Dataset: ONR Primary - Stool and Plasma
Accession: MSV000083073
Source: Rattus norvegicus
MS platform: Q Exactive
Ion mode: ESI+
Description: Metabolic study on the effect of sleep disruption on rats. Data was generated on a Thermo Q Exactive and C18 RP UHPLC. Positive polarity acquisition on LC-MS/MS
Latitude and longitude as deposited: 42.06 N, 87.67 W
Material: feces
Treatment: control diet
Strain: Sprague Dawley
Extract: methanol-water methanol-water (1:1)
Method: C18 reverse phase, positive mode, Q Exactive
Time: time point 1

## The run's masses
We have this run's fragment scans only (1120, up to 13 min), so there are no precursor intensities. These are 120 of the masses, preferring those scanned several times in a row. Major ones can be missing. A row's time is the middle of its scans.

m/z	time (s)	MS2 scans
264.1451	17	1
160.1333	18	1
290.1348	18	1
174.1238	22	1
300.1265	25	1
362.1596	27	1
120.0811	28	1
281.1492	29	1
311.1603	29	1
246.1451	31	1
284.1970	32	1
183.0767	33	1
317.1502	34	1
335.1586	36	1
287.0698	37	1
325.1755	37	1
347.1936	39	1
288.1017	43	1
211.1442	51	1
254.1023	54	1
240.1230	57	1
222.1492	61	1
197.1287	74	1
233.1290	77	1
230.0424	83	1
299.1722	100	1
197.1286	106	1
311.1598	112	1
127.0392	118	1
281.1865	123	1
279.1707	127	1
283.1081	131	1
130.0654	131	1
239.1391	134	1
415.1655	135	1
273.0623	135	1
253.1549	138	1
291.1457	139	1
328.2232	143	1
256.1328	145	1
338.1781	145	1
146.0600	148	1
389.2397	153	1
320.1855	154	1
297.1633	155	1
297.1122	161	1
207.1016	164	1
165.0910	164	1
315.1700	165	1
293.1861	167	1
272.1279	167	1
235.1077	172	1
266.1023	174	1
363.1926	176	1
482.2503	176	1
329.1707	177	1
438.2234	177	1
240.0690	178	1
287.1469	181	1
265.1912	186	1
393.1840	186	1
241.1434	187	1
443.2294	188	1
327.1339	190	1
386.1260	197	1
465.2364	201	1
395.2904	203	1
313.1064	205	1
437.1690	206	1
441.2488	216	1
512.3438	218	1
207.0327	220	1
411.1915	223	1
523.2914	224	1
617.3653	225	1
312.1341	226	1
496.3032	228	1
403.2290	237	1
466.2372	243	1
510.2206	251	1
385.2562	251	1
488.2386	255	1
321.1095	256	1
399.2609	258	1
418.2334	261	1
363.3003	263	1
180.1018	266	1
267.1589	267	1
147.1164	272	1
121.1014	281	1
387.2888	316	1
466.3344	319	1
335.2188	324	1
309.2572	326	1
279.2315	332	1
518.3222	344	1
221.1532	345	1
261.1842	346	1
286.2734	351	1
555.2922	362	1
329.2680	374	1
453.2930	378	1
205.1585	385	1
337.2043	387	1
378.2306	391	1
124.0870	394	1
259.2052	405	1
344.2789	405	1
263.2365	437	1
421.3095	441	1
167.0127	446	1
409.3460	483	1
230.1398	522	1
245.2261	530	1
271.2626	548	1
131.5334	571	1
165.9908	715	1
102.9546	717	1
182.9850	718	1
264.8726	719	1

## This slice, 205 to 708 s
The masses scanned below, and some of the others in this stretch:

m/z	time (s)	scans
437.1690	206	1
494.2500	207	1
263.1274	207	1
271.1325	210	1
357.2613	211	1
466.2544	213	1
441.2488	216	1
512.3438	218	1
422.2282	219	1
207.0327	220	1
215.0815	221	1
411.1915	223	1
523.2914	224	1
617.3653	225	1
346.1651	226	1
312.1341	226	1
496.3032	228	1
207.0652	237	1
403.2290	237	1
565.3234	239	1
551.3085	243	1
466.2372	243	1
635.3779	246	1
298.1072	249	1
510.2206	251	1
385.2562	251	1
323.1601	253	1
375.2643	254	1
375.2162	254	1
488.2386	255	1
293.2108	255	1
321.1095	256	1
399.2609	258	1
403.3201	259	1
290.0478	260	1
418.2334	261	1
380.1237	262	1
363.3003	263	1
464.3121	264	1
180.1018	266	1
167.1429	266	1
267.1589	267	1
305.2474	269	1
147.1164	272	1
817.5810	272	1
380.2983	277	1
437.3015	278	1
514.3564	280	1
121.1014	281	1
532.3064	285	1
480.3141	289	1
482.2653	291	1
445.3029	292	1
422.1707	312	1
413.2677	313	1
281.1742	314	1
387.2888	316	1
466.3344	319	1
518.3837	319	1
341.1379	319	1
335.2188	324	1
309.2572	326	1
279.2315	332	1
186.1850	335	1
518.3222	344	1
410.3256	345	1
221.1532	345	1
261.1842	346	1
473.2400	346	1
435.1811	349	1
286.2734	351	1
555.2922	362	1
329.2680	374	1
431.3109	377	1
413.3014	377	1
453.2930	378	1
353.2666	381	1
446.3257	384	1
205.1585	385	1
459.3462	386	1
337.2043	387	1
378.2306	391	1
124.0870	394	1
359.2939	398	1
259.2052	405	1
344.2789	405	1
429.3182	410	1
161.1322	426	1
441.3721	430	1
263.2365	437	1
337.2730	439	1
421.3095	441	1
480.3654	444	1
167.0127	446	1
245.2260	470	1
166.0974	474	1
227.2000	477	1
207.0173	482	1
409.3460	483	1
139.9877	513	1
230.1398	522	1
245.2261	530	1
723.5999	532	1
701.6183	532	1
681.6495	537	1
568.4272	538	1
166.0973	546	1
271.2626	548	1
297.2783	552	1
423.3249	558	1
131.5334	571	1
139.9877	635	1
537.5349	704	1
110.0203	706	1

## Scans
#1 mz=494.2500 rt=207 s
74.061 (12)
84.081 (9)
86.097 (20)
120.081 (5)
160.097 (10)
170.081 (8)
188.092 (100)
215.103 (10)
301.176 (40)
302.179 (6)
By mass alone: 170.081 C8H12NO3+, 86.097 C5H12N+, 84.081 C5H10N+, 74.061 C3H8NO+. Commonly read as 86.097 (leucine or isoleucine immonium), though other structures fit. Tentative formulas, best first: C24H36N3O8+ 0.08.

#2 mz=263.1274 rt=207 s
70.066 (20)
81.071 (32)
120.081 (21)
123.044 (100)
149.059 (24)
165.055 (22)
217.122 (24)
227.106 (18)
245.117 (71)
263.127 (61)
The ion is best explained as C15H19O4+.
Annotated peaks: 263.127: C15H19O4+ precursor; 245.117: C15H17O3+; 227.106: C15H15O2+; 217.122: C14H17O2+; 165.055: C9H9O3+; 149.059: C9H9O2+; 123.044: C7H7O2+; 81.071: C6H9+

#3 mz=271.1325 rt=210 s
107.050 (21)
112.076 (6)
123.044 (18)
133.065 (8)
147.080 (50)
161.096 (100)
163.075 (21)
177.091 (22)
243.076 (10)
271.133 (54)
Composition C17H19O3+; not identified further. Estimated probability 1.00.
Annotated peaks: 271.133: C17H19O3+ precursor; 177.091: C11H13O2+; 163.075: C10H11O2+; 161.096: C11H13O+; 147.080: C10H11O+; 133.065: C9H9O+; 123.044: C7H7O2+; 107.050: C7H7O+

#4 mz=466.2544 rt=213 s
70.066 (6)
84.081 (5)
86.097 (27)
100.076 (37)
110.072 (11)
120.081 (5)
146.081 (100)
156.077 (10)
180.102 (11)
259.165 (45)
By mass alone: 156.077 C6H10N3O2+, 146.081 C6H12NO3+, 120.081 C8H10N+, 110.072 C5H8N3+, 100.076 C5H10NO+, 86.097 C5H12N+, 84.081 C5H10N+, 70.066 C4H8N+. Commonly read as 86.097 (leucine or isoleucine immonium), though other structures fit. Tentative formulas, best first: C23H36N3O7+ 0.49.

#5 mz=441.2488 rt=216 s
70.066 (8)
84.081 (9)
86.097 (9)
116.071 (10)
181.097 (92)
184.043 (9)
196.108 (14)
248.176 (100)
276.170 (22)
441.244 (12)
Likely formula C24H32N4O4 ([M+H]+, ion C24H33N4O4+). Estimated probability 0.77.
Annotated peaks: 276.170: C15H22N3O2+; 248.176: C14H22N3O+; 196.108: C9H14N3O2+; 181.097: C9H13N2O2+; 116.071: C5H10NO2+; 86.097: C5H12N+; 84.081: C5H10N+; 70.066: C4H8N+
Ranked candidates for C24H32N4O4 [M+H]+: Lys-Phe-Phe, NCCCCC(N)C(=O)NC(Cc1ccccc1)C(=O)NC(Cc1ccccc1)C(=O)O 7%; Phe-Lys-Phe, NCCCCC(NC(=O)C(N)Cc1ccccc1)C(=O)NC(Cc1ccccc1)C(=O)O 7%; other 86%

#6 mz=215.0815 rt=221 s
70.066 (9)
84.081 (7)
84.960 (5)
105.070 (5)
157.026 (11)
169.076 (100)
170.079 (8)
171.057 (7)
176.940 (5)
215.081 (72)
Tentative composition C12H11N2O2+. Estimated probability 0.73.
Annotated peaks: 215.081: C12H11N2O2+ precursor; 169.076: C11H9N2+; 105.070: C8H9+
Ranked candidates for C12H10N2O2 [M+H]+: 4,9-dihydro-3H-pyrido[3,4-b]indole-3-carboxylic acid, O=C(O)C1Cc2c([nH]c3ccccc23)C=N1 26%; other 74%

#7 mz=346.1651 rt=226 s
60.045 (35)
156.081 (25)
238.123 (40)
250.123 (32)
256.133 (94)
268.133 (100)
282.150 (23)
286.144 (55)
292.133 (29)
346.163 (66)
Likely formula C19H23NO5 ([M+H]+, ion C19H24NO5+). Estimated probability 0.71.
Annotated peaks: 346.163: C19H24NO5+ precursor; 292.133: C19H18NO2+; 286.144: C17H20NO3+; 282.150: C18H20NO2+; 268.133: C17H18NO2+; 256.133: C16H18NO2+; 250.123: C17H16NO+; 238.123: C16H16NO+; 156.081: C11H10N+; 60.045: C2H6NO+

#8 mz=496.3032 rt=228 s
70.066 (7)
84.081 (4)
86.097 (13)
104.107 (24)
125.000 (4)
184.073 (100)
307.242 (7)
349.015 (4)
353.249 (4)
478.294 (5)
[M+H]+ of PC 15:0, C23H46NO8P. Estimated probability 0.92.
Annotated peaks: 478.294: C23H45NO7P+; 184.073: C5H15NO4P+; 125.000: C2H6O4P+; 104.107: C5H14NO+; 86.097: C5H12N+; 70.066: C4H8N+

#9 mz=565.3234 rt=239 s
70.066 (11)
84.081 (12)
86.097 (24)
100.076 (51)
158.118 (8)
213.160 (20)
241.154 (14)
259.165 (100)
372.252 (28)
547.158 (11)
By mass alone: 158.118 C8H16NO2+, 100.076 C5H10NO+, 86.097 C5H12N+, 84.081 C5H10N+, 70.066 C4H8N+. Commonly read as 86.097 (leucine or isoleucine immonium), though other structures fit.

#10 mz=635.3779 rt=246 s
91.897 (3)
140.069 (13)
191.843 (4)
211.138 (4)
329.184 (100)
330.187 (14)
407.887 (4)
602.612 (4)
Composition C34H52N4NaO6+; not identified further. Estimated probability 0.98. Likely class: Benzene and substituted derivatives.
Annotated peaks: 140.069: C5H11NNaO2+

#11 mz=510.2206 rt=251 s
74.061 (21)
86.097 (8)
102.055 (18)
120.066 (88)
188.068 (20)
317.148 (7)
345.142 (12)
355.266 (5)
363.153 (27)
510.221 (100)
By mass alone: 120.066 C4H10NO3+, 102.055 C4H8NO2+, 86.097 C5H12N+, 74.061 C3H8NO+. Tentative formulas, best first: C25H33N3NaO7+ 0.31.

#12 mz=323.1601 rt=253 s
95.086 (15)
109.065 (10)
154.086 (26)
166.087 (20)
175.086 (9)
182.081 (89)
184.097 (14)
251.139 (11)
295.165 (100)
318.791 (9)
Tentative composition C16H23N2O5+. Estimated probability 0.65.
Annotated peaks: 295.165: C15H23N2O4+; 251.139: C13H19N2O3+; 184.097: C9H14NO3+; 182.081: C9H12NO3+; 175.086: C10H11N2O+; 166.087: C9H12NO2+; 154.086: C8H12NO2+; 109.065: C7H9O+; 95.086: C7H11+

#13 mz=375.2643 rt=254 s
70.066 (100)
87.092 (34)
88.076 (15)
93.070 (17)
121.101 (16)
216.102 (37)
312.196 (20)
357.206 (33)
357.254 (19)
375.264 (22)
Tentative composition C22H35N2O3+. This ion alone may not settle the call. Estimated probability 0.54.
Annotated peaks: 375.264: C22H35N2O3+ precursor; 357.254: C22H33N2O2+; 312.196: C20H26NO2+; 216.102: C13H14NO2+; 121.101: C9H13+; 93.070: C7H9+; 88.076: C4H10NO+; 87.092: C4H11N2+; 70.066: C4H8N+

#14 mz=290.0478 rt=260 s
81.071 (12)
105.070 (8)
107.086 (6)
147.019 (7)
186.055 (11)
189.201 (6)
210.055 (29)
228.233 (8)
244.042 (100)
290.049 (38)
Tentative composition C14H12NO4S+. Estimated probability 0.65.
Annotated peaks: 290.049: C14H12NO4S+ precursor; 244.042: C13H10NO2S+; 210.055: C13H8NO2+; 186.055: C11H8NO2+; 105.070: C8H9+

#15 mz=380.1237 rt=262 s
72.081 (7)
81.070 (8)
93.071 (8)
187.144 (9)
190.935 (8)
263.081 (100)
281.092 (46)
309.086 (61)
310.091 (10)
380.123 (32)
Likely formula C20H17N3O5 ([M+H]+, ion C20H18N3O5+). Estimated probability 0.96.
Annotated peaks: 380.123: C20H18N3O5+ precursor; 281.092: C16H13N2O3+; 263.081: C16H11N2O2+; 93.071: C7H9+; 81.070: C6H9+; 72.081: C4H10N+
Ranked candidates for C20H17N3O5 [M+H]+: CC(NC(=O)c1cc2c([nH]c3ccccc32)c(-c2ccc(CO)o2)n1)C(=O)O (in silico) 20%; other 80%

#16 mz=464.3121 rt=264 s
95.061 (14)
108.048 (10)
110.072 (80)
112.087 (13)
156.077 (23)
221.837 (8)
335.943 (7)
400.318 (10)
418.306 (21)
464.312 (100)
Tentative composition C28H43NNaO3+. This ion alone may not settle the call.

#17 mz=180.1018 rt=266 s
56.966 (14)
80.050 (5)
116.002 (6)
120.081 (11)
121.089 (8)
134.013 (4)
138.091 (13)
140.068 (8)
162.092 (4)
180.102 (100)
Composition C10H14NO2+; not identified further. Estimated probability 0.99.
Annotated peaks: 180.102: C10H14NO2+ precursor; 162.092: C10H12NO+; 138.091: C8H12NO+; 121.089: C8H11N+•; 120.081: C8H10N+; 80.050: C5H6N+

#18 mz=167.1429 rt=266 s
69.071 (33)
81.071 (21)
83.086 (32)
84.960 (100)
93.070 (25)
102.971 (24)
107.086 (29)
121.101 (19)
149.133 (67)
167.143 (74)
Composition C11H19O+; not identified further. Estimated probability 1.00.
Annotated peaks: 167.143: C11H19O+ precursor; 149.133: C11H17+; 121.101: C9H13+; 107.086: C8H11+; 93.070: C7H9+; 83.086: C6H11+; 81.071: C6H9+; 69.071: C5H9+

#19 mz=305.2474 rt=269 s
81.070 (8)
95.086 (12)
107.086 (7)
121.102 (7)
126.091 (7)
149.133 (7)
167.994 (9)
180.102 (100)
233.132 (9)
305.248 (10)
Composition C20H33O2+; not identified further. Much of the strong signal is not assigned to this ion.

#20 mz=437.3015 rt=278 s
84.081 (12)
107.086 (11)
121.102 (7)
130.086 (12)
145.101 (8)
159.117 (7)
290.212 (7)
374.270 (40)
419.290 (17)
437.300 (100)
Best formula C24H40N2O5 as [M+H]+; not identified further.
Annotated peaks: 437.300: C24H41N2O5+ precursor; 419.290: C24H39N2O4+; 374.270: C23H36NO3+; 290.212: C18H28NO2+; 159.117: C12H15+; 145.101: C11H13+; 130.086: C6H12NO2+; 121.102: C9H13+; 107.086: C8H11+; 84.081: C5H10N+

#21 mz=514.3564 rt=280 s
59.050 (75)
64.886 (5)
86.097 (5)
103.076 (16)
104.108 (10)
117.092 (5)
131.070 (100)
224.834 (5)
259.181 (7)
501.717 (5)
Likely formula C24H48O10 ([M+NH4]+, ion C24H52NO10+). Estimated probability 0.96.
Annotated peaks: 131.070: C6H11O3+; 117.092: C6H13O2+; 103.076: C5H11O2+; 59.050: C3H7O+
Ranked candidates for C24H48O10 [M+NH4]+: CC(O)COC(C)COC(C)COC(C)COC(C)COC(C)COC(C)COC(C)C(=O)O (in silico) 16%; CC(O)COC(C)COC(C)COC(C)C(=O)OC(C)COC(C)COC(C)COC(C)CO 8%; CC(O)COC(C)COC(C)COC(C)COC(C)COC(C)COC(C)COCCC(=O)O 4%; other 72%

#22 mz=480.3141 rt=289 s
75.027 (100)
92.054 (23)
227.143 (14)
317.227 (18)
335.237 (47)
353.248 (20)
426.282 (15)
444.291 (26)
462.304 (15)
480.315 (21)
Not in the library, but it fragments like a known compound (CSCCNC1CCC2(C)C(C1)CC(O)C1C2CC(O)C2(C)C(C(C)CCC(=O)O)CCC12) offset by -2.0157 = -H2. That gives C27H45NO4S ([M+H]+). The formula is firmer than the structure.
Annotated peaks: 480.315: C27H46NO4S+ precursor; 462.304: C27H44NO3S+; 353.248: C24H33O2+; 335.237: C24H31O+; 317.227: C24H29+; 227.143: C16H19O+; 92.054: C3H10NS+; 75.027: C3H7S+

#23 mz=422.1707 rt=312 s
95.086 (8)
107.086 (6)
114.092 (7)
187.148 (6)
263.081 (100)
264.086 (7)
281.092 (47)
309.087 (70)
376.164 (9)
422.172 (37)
Likely formula C23H23N3O5 ([M+H]+, ion C23H24N3O5+). Estimated probability 0.78.
Annotated peaks: 422.172: C23H24N3O5+ precursor; 309.087: C17H13N2O4+; 281.092: C16H13N2O3+; 263.081: C16H11N2O2+; 187.148: C14H19+; 114.092: C6H12NO+; 107.086: C8H11+; 95.086: C7H11+

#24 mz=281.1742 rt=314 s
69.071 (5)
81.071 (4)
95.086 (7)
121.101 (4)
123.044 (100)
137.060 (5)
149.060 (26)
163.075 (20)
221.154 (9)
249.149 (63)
Likely formula C16H24O4 ([M+H]+, ion C16H25O4+). Estimated probability 0.99.
Annotated peaks: 249.149: C15H21O3+; 221.154: C14H21O2+; 163.075: C10H11O2+; 149.060: C9H9O2+; 137.060: C8H9O2+; 123.044: C7H7O2+; 121.101: C9H13+; 95.086: C7H11+; 69.071: C5H9+

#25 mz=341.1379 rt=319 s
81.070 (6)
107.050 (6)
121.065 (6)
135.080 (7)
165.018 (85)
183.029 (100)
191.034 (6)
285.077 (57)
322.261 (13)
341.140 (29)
Formula C20H20O5, ion [M+H]+. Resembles 8-Prenylnaringenin (CC(C)=CCc1c(O)cc(O)c2c1OC(c1ccc(O)cc1)CC2=O) but not peak for peak; possibly an isomer. The spectrum does not separate it from 6-Prenylnaringenin (CC(C)=CCc1c(O)cc2c(c1O)C(=O)CC(c1ccc(O)cc1)O2). Compound class: Phenylpropanoids and polyketides / Flavonoids.
Annotated peaks: 341.140: C20H21O5+ precursor; 285.077: C16H13O5+; 191.034: C10H7O4+; 183.029: C8H7O5+; 165.018: C8H5O4+; 121.065: C8H9O+; 107.050: C7H7O+

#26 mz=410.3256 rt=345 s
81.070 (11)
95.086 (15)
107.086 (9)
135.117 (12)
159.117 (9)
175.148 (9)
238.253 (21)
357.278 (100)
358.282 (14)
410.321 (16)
Composition C24H44NO4+; not identified further. Estimated probability 1.00. Likely class: Steroids and steroid derivatives.
Annotated peaks: 357.278: C24H37O2+; 238.253: C16H32N+; 175.148: C13H19+; 159.117: C12H15+; 135.117: C10H15+; 107.086: C8H11+; 95.086: C7H11+; 81.070: C6H9+

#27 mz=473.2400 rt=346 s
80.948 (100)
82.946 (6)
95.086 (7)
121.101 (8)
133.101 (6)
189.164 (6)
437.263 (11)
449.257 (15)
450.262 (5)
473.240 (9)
Precursor loses HCl to 437.263. By mass alone: 133.101 C10H13+, 121.101 C9H13+, 95.086 C7H11+.

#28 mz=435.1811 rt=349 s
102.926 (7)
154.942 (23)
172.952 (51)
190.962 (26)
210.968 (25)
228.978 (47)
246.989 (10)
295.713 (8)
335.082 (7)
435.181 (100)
Tentative formulas, best first: C21H32NaO6S+ 0.12.

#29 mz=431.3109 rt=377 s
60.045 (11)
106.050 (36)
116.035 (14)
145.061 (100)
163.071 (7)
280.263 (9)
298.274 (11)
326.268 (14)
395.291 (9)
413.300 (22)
Likely formula C22H42N2O6 ([M+H]+, ion C22H43N2O6+). Estimated probability 0.98. Likely class: Carboxylic acids and derivatives.
Annotated peaks: 413.300: C22H41N2O5+; 395.291: C22H39N2O4+; 326.268: C19H36NO3+; 298.274: C18H36NO2+; 280.263: C18H34NO+; 163.071: C5H11N2O4+; 145.061: C5H9N2O3+; 116.035: C4H6NO3+; 106.050: C3H8NO3+; 60.045: C2H6NO+

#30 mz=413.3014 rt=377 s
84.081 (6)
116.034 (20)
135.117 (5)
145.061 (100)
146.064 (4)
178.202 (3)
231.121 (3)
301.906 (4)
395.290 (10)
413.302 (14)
Elutes with scan 29, and together they fit one molecule, C22H42N2O6, as [M+H]+ there and [M+H-H2O]+ here. The ion is then C22H41N2O5+.
Annotated peaks: 413.302: C22H41N2O5+ precursor; 395.290: C22H39N2O4+; 145.061: C5H9N2O3+; 135.117: C10H15+; 116.034: C4H6NO3+; 84.081: C5H10N+

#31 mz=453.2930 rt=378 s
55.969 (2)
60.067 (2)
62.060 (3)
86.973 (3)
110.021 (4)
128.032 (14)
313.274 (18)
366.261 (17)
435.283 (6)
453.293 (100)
Appears at about the same time as scan 29, and the two masses fit one molecule, C22H42N2O6, as [M+H]+ there and [M+Na]+ here. So this ion is probably C22H42N2NaO6+.
Annotated peaks: 453.293: C22H42N2NaO6+ precursor; 435.283: C22H40N2NaO5+; 366.261: C19H37NNaO4+; 313.274: C19H37O3+; 128.032: C3H7NNaO3+; 110.021: C3H5NNaO2+; 62.060: C2H8NO+
Ranked candidates for C22H42N2O6 [M+Na]+: N-3-hydroxy-13-methyl-hexadecanoyl glycyl-serine, CC(C)CCCCCCCCCCCC(O)CC(=O)NCC(=O)NC(CO)C(=O)O 10%; CCCCCCCCCCCCCCCC(=O)NC(CO)C(=O)NC(CO)C(=O)O (in silico) 4%; other 86%

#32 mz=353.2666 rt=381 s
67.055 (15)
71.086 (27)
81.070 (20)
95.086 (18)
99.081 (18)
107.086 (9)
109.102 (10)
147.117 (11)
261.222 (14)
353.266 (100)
C21H37O4+ fits the precursor's mass; [M+H]+ of C21H36O4. Structure not assigned.
Annotated peaks: 353.266: C21H37O4+ precursor; 261.222: C18H29O+; 147.117: C11H15+; 109.102: C8H13+; 107.086: C8H11+; 99.081: C6H11O+; 95.086: C7H11+; 81.070: C6H9+; 71.086: C5H11+; 67.055: C5H7+

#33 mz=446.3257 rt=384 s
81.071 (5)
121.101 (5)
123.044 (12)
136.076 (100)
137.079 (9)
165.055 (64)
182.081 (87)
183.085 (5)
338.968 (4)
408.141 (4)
Composition C27H44NO4+; not identified further. Estimated probability 1.00. Likely class: Carboxylic acids and derivatives.
Annotated peaks: 182.081: C9H12NO3+; 165.055: C9H9O3+; 136.076: C8H10NO+; 123.044: C7H7O2+; 121.101: C9H13+; 81.071: C6H9+

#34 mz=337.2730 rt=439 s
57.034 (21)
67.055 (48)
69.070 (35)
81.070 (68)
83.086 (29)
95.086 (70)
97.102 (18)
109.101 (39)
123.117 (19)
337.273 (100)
Composition C21H37O3+; not identified further. Estimated probability 1.00.
Annotated peaks: 337.273: C21H37O3+ precursor; 123.117: C9H15+; 109.101: C8H13+; 97.102: C7H13+; 95.086: C7H11+; 83.086: C6H11+; 81.070: C6H9+; 69.070: C5H9+; 67.055: C5H7+; 57.034: C3H5O+

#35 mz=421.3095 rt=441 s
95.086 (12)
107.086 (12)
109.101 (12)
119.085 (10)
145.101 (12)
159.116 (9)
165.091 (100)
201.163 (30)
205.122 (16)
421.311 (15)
Composition C29H41O2+; not identified further. Estimated probability 0.92.
Annotated peaks: 421.311: C29H41O2+ precursor; 205.122: C13H17O2+; 201.163: C15H21+; 165.091: C10H13O2+; 159.116: C12H15+; 145.101: C11H13+; 119.085: C9H11+; 109.101: C8H13+; 107.086: C8H11+; 95.086: C7H11+

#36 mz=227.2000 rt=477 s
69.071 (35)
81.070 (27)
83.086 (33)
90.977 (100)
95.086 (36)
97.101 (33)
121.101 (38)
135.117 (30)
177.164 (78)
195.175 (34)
Composition C14H27O2+; not identified further. Estimated probability 1.00. Likely class: Fatty Acyls.
Annotated peaks: 195.175: C13H23O+; 177.164: C13H21+; 121.101: C9H13+; 97.101: C7H13+; 95.086: C7H11+; 83.086: C6H11+; 81.070: C6H9+; 69.071: C5H9+

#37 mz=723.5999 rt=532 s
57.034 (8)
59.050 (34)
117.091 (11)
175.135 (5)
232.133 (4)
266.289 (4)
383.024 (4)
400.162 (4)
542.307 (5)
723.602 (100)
By mass alone: 117.091 C6H13O2+, 59.050 C3H7O+, 57.034 C3H5O+.

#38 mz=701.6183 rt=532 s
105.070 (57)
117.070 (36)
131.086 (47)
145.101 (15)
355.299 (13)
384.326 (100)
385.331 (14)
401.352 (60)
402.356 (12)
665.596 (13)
[M+H]+ of C44H80N2O4; a weak lead is CCCCCCC(O)CCCCCCCCCCC(=O)NCc1cccc(CNC(=O)CCCCCCCCCCC(O)CCCCCC)c1 or something close to it. Estimated probability 0.52. Likely class: Fatty Acyls.
Annotated peaks: 401.352: C26H45N2O+; 384.326: C26H42NO+; 355.299: C25H39O+; 145.101: C11H13+; 131.086: C10H11+; 117.070: C9H9+; 105.070: C8H9+

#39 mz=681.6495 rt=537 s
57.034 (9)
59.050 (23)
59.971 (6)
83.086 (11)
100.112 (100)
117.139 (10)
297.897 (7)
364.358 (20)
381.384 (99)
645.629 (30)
[M+H]+ of C42H84N2O4; a weak lead is CCCCCCC(O)CCCCCCCCCCC(=O)NCCCCCCNC(=O)CCCCCCCCCCC(O)CCCCCC or something close to it. Estimated probability 0.57. Likely class: Fatty Acyls.
Annotated peaks: 645.629: C42H81N2O2+; 381.384: C24H49N2O+; 364.358: C24H46NO+; 117.139: C6H17N2+; 100.112: C6H14N+; 83.086: C6H11+; 59.050: C3H7O+; 57.034: C3H5O+

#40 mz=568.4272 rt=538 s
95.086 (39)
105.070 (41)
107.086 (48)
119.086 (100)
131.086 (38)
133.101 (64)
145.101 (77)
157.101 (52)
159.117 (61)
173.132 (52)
By mass alone: 173.132 C13H17+, 159.117 C12H15+, 157.101 C12H13+, 145.101 C11H13+, 133.101 C10H13+, 131.086 C10H11+, 119.086 C9H11+, 107.086 C8H11+, 105.070 C8H9+, 95.086 C7H11+. Tentative formulas, best first: C36H59NO2P+ 0.12.

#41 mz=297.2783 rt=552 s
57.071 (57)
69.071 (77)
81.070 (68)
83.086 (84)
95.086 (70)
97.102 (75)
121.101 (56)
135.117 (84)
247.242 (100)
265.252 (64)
Tentatively the lipid FA 18:1 methyl ester (C19H36O2, [M+H]+). Estimated probability 0.64.
Annotated peaks: 265.252: C18H33O+; 247.242: C18H31+; 135.117: C10H15+; 121.101: C9H13+; 97.102: C7H13+; 95.086: C7H11+; 83.086: C6H11+; 81.070: C6H9+; 69.071: C5H9+; 57.071: C4H9+

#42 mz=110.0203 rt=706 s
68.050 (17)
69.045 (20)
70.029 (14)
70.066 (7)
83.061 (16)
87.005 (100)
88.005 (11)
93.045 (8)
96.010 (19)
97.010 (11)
By mass alone: 70.029 C3H4NO+.

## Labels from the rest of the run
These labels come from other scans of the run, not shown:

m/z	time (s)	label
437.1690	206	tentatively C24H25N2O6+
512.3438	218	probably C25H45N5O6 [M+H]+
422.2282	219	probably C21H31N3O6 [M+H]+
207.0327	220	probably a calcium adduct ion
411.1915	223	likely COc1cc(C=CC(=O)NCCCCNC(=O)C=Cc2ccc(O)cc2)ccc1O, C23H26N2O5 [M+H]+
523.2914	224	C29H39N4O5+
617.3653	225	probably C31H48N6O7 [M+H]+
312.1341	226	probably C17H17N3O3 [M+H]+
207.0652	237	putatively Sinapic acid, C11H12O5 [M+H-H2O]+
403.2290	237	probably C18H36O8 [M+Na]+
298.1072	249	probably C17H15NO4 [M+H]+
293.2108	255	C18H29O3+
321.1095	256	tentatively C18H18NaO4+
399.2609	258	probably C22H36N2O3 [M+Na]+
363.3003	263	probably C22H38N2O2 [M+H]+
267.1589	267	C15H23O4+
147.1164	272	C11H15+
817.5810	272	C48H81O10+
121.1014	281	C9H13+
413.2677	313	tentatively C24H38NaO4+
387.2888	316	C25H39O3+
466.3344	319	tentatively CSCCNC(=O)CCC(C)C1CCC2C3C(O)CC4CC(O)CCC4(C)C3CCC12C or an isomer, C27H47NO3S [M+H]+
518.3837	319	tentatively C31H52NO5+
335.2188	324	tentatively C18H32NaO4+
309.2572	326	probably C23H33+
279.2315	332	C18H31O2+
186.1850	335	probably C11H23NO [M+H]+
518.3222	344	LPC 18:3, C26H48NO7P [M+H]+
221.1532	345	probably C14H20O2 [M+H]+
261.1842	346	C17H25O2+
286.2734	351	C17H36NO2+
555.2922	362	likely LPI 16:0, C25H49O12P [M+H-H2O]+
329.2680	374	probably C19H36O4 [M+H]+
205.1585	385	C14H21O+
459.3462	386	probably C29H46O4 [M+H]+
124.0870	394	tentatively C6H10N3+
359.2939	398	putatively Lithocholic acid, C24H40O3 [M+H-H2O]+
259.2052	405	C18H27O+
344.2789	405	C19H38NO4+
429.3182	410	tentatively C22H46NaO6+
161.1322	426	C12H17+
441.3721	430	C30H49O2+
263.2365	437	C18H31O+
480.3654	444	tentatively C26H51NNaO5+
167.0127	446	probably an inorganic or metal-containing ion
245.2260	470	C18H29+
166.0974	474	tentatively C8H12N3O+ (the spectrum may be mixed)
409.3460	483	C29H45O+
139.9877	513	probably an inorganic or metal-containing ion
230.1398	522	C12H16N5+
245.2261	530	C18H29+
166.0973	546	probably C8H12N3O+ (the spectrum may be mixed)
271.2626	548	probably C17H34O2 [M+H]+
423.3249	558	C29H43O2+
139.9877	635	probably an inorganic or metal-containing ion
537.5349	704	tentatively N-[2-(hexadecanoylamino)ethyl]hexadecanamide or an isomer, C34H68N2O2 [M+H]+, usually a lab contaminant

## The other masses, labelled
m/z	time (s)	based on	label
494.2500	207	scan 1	unknown
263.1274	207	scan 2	C15H19O4+
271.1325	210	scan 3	C17H19O3+
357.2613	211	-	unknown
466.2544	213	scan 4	unknown
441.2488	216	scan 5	probably C24H32N4O4 [M+H]+
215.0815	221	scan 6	tentatively C12H11N2O2+
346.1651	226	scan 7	probably C19H23NO5 [M+H]+
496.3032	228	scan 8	PC 15:0, C23H46NO8P [M+H]+
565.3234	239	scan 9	unknown
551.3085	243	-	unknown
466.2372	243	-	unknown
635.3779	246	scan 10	C34H52N4NaO6+
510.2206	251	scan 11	unknown
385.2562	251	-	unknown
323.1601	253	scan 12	tentatively C16H23N2O5+
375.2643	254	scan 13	tentatively C22H35N2O3+
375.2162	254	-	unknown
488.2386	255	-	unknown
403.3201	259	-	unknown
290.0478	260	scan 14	tentatively C14H12NO4S+
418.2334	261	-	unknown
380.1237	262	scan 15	probably C20H17N3O5 [M+H]+
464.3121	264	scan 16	tentatively C28H43NNaO3+
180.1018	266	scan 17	C10H14NO2+
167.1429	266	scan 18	C11H19O+
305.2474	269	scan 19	probably C20H33O2+ (the spectrum may be mixed)
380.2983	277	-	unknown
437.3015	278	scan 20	probably C24H40N2O5 [M+H]+
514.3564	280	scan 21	probably C24H48O10 [M+NH4]+
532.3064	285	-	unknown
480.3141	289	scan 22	probably C27H45NO4S [M+H]+
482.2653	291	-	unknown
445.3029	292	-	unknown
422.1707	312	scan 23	probably C23H23N3O5 [M+H]+
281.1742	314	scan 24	probably C16H24O4 [M+H]+
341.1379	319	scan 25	tentatively 8-Prenylnaringenin or an isomer, C20H20O5 [M+H]+
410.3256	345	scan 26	C24H44NO4+
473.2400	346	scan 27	unknown
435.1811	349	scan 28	unknown
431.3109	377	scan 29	probably C22H42N2O6 [M+H]+
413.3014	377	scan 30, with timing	probably [M+H-H2O]+ of the molecule that gives 431.3109 (C22H42N2O6)
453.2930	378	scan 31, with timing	probably [M+Na]+ of the molecule that gives 431.3109 (C22H42N2O6)
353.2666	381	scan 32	probably C21H36O4 [M+H]+
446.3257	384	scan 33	C27H44NO4+
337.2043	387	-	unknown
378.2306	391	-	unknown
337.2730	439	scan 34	C21H37O3+
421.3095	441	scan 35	C29H41O2+
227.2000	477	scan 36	C14H27O2+
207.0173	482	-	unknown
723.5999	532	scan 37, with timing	probably [M+Na]+ of the molecule that gives 701.6183 (C44H80N2O4), usually a lab contaminant
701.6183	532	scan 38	tentatively CCCCCCC(O)CCCCCCCCCCC(=O)NCc1cccc(CNC(=O)CCCCCCCCCCC(O)CCCCCC)c1 or an isomer, C44H80N2O4 [M+H]+, usually a lab contaminant
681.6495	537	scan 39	tentatively CCCCCCC(O)CCCCCCCCCCC(=O)NCCCCCCNC(=O)CCCCCCCCCCC(O)CCCCCC or an isomer, C42H84N2O4 [M+H]+, usually a lab contaminant
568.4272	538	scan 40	unknown
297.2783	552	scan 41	tentatively FA 18:1 methyl ester, C19H36O2 [M+H]+
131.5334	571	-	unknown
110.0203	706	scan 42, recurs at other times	unknown (perhaps background, or a peak's tail)

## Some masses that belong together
- At 377 s, 3 masses probably come from one molecule, C22H42N2O6: 431.3109 [M+H]+, 453.2930 [M+Na]+ and 413.3014 [M+H-H2O]+.
- At 532 s, 2 masses probably come from one molecule, tentatively CCCCCCC(O)CCCCCCCCCCC(=O)NCc1cccc(CNC(=O)CCCCCCCCCCC(O)CCCCCC)c1 or an isomer (C44H80N2O4), usually a lab contaminant: 701.6183 [M+H]+ and 723.5999 [M+Na]+.